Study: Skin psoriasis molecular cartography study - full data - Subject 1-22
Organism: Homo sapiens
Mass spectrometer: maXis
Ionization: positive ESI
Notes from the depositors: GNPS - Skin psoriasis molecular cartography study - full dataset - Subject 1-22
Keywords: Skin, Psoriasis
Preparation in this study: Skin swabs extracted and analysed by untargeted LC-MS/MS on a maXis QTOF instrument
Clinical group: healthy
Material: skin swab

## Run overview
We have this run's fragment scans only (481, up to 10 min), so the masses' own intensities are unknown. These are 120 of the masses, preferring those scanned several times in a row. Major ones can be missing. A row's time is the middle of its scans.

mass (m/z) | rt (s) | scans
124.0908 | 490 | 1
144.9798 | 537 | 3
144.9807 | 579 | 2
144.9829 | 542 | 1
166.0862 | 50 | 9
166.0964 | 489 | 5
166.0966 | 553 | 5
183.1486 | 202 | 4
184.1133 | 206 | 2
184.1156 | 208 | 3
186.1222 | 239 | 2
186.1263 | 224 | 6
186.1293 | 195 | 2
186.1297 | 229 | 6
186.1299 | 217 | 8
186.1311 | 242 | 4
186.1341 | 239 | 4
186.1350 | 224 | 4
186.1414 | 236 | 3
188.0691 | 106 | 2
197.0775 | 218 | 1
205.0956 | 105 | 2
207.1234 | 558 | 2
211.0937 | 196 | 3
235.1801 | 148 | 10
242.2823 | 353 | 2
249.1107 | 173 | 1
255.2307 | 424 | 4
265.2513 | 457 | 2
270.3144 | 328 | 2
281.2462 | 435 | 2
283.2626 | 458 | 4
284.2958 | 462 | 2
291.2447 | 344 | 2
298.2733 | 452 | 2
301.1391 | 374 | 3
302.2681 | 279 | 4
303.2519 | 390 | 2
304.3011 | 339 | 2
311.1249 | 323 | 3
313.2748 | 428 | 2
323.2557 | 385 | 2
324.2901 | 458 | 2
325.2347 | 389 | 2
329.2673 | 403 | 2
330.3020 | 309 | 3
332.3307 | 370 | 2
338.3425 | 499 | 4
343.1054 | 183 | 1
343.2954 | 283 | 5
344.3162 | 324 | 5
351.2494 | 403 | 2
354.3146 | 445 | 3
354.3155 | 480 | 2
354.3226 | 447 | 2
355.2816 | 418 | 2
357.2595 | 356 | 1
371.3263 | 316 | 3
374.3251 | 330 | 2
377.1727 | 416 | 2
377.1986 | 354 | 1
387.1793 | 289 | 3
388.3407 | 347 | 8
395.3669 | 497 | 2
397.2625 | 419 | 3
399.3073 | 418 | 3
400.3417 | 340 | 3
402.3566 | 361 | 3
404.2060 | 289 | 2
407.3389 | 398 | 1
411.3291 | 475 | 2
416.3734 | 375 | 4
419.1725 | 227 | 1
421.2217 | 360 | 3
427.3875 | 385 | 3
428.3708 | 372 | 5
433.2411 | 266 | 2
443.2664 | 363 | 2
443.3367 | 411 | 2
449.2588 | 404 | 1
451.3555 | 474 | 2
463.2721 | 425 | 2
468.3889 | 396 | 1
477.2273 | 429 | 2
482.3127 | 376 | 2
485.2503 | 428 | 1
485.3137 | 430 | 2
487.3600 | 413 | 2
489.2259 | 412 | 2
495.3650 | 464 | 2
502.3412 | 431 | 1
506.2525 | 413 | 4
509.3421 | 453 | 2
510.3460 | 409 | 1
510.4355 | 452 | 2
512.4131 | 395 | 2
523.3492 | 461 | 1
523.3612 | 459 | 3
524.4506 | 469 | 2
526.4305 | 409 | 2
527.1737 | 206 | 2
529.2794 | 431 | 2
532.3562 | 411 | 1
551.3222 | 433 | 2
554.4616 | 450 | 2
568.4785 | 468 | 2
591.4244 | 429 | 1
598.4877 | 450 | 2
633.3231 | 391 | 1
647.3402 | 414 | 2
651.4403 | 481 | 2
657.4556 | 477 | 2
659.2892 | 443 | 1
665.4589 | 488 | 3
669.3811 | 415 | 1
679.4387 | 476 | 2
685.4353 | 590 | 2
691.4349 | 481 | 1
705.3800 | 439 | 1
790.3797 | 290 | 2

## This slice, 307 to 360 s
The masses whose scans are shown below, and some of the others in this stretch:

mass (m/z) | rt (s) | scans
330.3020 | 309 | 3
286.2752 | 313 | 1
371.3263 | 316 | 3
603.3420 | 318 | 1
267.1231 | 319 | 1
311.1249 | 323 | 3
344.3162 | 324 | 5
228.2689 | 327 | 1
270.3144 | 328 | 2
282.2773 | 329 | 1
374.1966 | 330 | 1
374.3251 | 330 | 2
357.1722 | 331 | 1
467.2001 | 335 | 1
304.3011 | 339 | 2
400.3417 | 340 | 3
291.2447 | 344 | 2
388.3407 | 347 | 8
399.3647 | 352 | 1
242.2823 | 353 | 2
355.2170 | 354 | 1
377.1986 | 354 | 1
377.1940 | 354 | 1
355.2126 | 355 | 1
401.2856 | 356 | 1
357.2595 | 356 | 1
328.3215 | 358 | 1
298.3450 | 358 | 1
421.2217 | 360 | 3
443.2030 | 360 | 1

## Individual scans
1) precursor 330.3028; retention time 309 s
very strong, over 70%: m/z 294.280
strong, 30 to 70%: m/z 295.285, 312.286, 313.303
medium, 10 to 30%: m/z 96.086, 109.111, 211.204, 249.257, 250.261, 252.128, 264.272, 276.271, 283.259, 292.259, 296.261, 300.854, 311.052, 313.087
Ion formula C19H40NO3+; adduct and structure open. A better scan would help confirm this.

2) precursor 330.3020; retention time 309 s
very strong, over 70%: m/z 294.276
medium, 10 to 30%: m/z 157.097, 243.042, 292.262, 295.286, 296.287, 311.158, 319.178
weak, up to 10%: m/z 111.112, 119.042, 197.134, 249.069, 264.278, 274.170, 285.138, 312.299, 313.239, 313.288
Ion formula C19H40NO3+; adduct and structure open. A better scan would help confirm this. Some main peaks are unassigned, so the spectrum may be mixed.

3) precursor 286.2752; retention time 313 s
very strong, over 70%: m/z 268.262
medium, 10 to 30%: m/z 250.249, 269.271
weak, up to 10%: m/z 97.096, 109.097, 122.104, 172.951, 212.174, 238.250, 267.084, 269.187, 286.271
C17H36NO2+; most likely C17H35NO2 as [M+H]+. No structure assigned. A better scan would help confirm this. Estimated probability 0.77.

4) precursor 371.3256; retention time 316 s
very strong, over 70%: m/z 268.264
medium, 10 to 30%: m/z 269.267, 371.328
Best ion formula, uncertain: C21H43N2O3+. Estimated probability 0.62.

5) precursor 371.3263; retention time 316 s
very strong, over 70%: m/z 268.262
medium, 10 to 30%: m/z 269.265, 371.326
Best ion formula, uncertain: C21H43N2O3+. Estimated probability 0.77.

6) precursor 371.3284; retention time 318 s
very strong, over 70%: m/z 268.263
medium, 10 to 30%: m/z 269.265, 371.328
Best ion formula, uncertain: C21H43N2O3+. Estimated probability 0.77.

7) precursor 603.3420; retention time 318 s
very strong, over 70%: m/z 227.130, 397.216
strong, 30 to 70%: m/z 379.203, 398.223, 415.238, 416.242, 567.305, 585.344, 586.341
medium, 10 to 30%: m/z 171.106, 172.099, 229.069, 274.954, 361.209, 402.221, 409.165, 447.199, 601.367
Best ion formula, uncertain: C30H51O12+. A better scan would help confirm this. Some main peaks are unassigned, so the spectrum may be mixed.

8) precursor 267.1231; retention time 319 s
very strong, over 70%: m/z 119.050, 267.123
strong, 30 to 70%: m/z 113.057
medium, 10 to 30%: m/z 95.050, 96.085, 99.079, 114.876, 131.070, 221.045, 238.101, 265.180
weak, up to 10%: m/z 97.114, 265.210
Ion formula C14H19O5+; adduct and structure open. A better scan would help confirm this. Estimated probability 0.97.

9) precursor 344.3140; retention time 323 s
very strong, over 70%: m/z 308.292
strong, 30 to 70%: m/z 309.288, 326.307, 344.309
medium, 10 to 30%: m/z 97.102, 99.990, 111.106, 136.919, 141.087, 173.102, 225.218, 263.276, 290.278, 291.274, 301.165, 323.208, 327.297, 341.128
Best ion formula, uncertain: C20H42NO3+.

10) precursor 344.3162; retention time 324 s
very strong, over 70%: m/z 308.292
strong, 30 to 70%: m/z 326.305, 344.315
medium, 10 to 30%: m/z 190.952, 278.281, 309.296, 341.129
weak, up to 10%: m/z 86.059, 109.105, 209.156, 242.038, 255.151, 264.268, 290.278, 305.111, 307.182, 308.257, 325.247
Ion formula C20H42NO3+; adduct and structure open. A better scan would help confirm this. Estimated probability 0.98.

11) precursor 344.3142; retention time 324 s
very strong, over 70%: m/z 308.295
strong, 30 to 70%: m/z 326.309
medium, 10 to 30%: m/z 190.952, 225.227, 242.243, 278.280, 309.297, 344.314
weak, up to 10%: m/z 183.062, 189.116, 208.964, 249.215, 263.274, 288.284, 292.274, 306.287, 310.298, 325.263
Ion formula C20H42NO3+; adduct and structure open. A better scan would help confirm this.

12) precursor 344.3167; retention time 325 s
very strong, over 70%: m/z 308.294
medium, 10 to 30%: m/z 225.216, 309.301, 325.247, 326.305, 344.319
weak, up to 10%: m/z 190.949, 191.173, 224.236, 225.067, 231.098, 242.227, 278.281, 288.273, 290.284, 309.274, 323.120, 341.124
C20H42NO3+; most likely C20H41NO3 as [M+H]+. No structure assigned. Estimated probability 0.82.

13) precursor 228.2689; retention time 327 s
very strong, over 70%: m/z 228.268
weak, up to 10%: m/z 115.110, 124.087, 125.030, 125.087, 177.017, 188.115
Best ion formula, uncertain: C15H34N+.

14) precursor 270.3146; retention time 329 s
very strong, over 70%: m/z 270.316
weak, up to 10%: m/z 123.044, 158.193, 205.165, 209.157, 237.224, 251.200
Best ion formula, uncertain: C18H40N+.

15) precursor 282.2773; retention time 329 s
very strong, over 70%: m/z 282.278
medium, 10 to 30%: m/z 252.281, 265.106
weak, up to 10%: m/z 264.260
Best ion formula, uncertain: C18H36NO+.

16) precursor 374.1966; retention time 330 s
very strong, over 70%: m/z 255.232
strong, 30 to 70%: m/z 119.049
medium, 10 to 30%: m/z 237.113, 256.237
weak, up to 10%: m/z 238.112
Best ion formula, uncertain: C21H28NO5+. A better scan would help confirm this. Some main peaks are unassigned, so the spectrum may be mixed.

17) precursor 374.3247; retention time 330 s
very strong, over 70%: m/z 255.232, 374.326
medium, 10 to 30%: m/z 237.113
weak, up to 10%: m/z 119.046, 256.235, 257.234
Tentatively bis(2-hydroxyethyl)-methyl-(2-tetradecanoyloxyethyl)azanium, CCCCCCCCCCCCCC(=O)OCC[N+](C)(CCO)CCO or a related isomer (C21H44NO4, [M]+). Estimated probability 0.57.

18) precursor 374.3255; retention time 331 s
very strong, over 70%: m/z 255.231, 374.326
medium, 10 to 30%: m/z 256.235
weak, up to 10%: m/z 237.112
Tentatively bis(2-hydroxyethyl)-methyl-(2-tetradecanoyloxyethyl)azanium, CCCCCCCCCCCCCC(=O)OCC[N+](C)(CCO)CCO or a related isomer (C21H44NO4, [M]+). Estimated probability 0.57.

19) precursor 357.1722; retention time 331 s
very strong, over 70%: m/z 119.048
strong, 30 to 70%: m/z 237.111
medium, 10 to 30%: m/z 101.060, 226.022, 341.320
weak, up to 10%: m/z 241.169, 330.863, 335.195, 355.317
Best ion formula, uncertain: C21H25O5+. A better scan would help confirm this.

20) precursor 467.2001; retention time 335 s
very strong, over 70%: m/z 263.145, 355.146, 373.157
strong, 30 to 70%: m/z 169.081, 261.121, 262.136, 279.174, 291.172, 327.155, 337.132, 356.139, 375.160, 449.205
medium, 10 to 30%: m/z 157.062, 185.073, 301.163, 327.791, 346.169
[M+H]+ of C25H32ClFO5; best candidate, uncertain: Clobetasol propionate, CCC(=O)OC1(C(=O)CCl)C(C)CC2C3CCC4=CC(=O)C=CC4(C)C3(F)C(O)CC21C.

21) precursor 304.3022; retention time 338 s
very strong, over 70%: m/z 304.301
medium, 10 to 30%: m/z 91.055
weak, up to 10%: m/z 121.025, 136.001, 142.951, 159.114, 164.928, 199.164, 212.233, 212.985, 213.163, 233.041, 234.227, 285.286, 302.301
Ion formula C21H38N+; adduct and structure open. A better scan would help confirm this.

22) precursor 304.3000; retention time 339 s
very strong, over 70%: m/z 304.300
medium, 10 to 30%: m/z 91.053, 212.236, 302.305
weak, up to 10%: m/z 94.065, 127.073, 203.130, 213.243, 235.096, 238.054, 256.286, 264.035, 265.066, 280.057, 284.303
Ion formula C21H38N+; adduct and structure open.

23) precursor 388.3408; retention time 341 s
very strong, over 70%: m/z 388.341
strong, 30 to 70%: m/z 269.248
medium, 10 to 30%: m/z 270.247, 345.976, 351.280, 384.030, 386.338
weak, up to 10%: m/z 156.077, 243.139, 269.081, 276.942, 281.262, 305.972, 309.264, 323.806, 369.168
Ion formula C22H46NO4+; adduct and structure open. A better scan would help confirm this.

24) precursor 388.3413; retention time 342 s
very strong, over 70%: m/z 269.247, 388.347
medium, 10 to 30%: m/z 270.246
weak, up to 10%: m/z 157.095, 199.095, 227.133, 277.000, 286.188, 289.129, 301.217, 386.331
Formula candidates: C22H46NO4+ 0.39.

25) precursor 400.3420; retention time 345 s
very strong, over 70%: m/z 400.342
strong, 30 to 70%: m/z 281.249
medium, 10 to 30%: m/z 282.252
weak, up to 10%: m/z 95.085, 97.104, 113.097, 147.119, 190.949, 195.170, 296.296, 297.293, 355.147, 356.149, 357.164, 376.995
Best ion formula, uncertain: C23H46NO4+. A better scan would help confirm this. Estimated probability 0.88.

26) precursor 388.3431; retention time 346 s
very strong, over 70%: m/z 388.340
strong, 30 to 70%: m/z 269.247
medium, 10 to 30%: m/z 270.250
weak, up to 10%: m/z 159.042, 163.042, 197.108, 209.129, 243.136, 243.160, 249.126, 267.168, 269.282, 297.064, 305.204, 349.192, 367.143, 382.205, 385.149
Ion formula C22H46NO4+; adduct and structure open. A better scan would help confirm this. Estimated probability 0.97.

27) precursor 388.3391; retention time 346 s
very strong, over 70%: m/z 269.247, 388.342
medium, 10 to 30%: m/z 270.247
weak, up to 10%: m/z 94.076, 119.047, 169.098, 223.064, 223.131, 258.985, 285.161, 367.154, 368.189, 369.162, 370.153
Ion formula C22H46NO4+; adduct and structure open. A better scan would help confirm this. Estimated probability 0.91.

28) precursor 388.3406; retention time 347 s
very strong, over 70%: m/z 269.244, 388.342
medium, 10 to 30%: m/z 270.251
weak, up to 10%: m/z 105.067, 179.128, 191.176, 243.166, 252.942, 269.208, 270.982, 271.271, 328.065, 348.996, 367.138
Ion formula C22H46NO4+; adduct and structure open. A better scan would help confirm this. Some main peaks are unassigned, so the spectrum may be mixed.

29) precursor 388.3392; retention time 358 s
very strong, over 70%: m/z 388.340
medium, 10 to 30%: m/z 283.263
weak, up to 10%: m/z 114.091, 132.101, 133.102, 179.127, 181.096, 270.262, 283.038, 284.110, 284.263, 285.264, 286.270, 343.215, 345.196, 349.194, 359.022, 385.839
Best ion formula, uncertain: C22H46NO4+. A better scan would help confirm this. Estimated probability 0.76.

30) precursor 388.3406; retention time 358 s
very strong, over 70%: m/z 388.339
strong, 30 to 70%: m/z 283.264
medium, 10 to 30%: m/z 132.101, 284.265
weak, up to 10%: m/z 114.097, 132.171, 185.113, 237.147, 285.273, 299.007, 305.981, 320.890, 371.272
Best ion formula, uncertain: C22H46NO4+. A better scan would help confirm this. Estimated probability 0.77.

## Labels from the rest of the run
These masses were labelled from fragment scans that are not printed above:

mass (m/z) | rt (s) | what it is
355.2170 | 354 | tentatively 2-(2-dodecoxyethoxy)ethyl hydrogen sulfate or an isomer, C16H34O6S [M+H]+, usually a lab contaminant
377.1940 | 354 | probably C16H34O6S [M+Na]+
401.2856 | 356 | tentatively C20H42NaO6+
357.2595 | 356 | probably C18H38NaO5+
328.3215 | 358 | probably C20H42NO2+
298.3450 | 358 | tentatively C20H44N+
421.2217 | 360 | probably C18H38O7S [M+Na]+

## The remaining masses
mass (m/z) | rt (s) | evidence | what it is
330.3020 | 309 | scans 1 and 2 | probably C19H40NO3+
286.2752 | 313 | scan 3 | probably C17H35NO2 [M+H]+
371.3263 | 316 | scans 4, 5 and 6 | tentatively C21H43N2O3+
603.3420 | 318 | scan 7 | tentatively C30H51O12+ (the spectrum may be mixed)
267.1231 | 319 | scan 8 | probably C14H19O5+
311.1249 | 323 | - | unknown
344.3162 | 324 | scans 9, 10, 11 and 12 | probably C20H41NO3 [M+H]+
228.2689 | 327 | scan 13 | tentatively C15H34N+
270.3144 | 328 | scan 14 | tentatively C18H40N+
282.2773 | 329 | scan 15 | tentatively C18H36NO+
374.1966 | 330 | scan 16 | tentatively C21H28NO5+ (the spectrum may be mixed)
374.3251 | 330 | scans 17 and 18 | tentatively bis(2-hydroxyethyl)-methyl-(2-tetradecanoyloxyethyl)azanium or an isomer, C21H44NO4 [M]+, usually a lab contaminant
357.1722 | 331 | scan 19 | tentatively C21H25O5+
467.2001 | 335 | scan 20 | tentatively Clobetasol propionate, C25H32ClFO5 [M+H]+
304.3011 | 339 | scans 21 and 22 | probably C21H38N+
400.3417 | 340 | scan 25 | tentatively C23H46NO4+
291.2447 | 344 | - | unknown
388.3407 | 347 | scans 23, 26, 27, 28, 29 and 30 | probably C22H46NO4+
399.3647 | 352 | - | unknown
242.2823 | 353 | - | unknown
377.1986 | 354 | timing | probably [M+Na]+ of the molecule that gives 355.2170 (tentatively 2-(2-dodecoxyethoxy)ethyl hydrogen sulfate or an isomer), usually a lab contaminant
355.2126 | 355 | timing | probably [M+H]+ of the molecule that gives 377.1940 (C16H34O6S)
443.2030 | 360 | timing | probably [M+2Na-H]+ of the molecule that gives 421.2217 (C18H38O7S)

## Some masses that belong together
- At 354 s, 2 masses probably come from one molecule, tentatively 2-(2-dodecoxyethoxy)ethyl hydrogen sulfate or an isomer (C16H34O6S), usually a lab contaminant: 355.2170 [M+H]+ and 377.1986 [M+Na]+.
- At 354 s, 2 masses probably come from one molecule, C16H34O6S: 377.1940 [M+Na]+ and 355.2126 [M+H]+.
- At 360 s, 2 masses probably come from one molecule, C18H38O7S: 421.2217 [M+Na]+ and 443.2030 [M+2Na-H]+.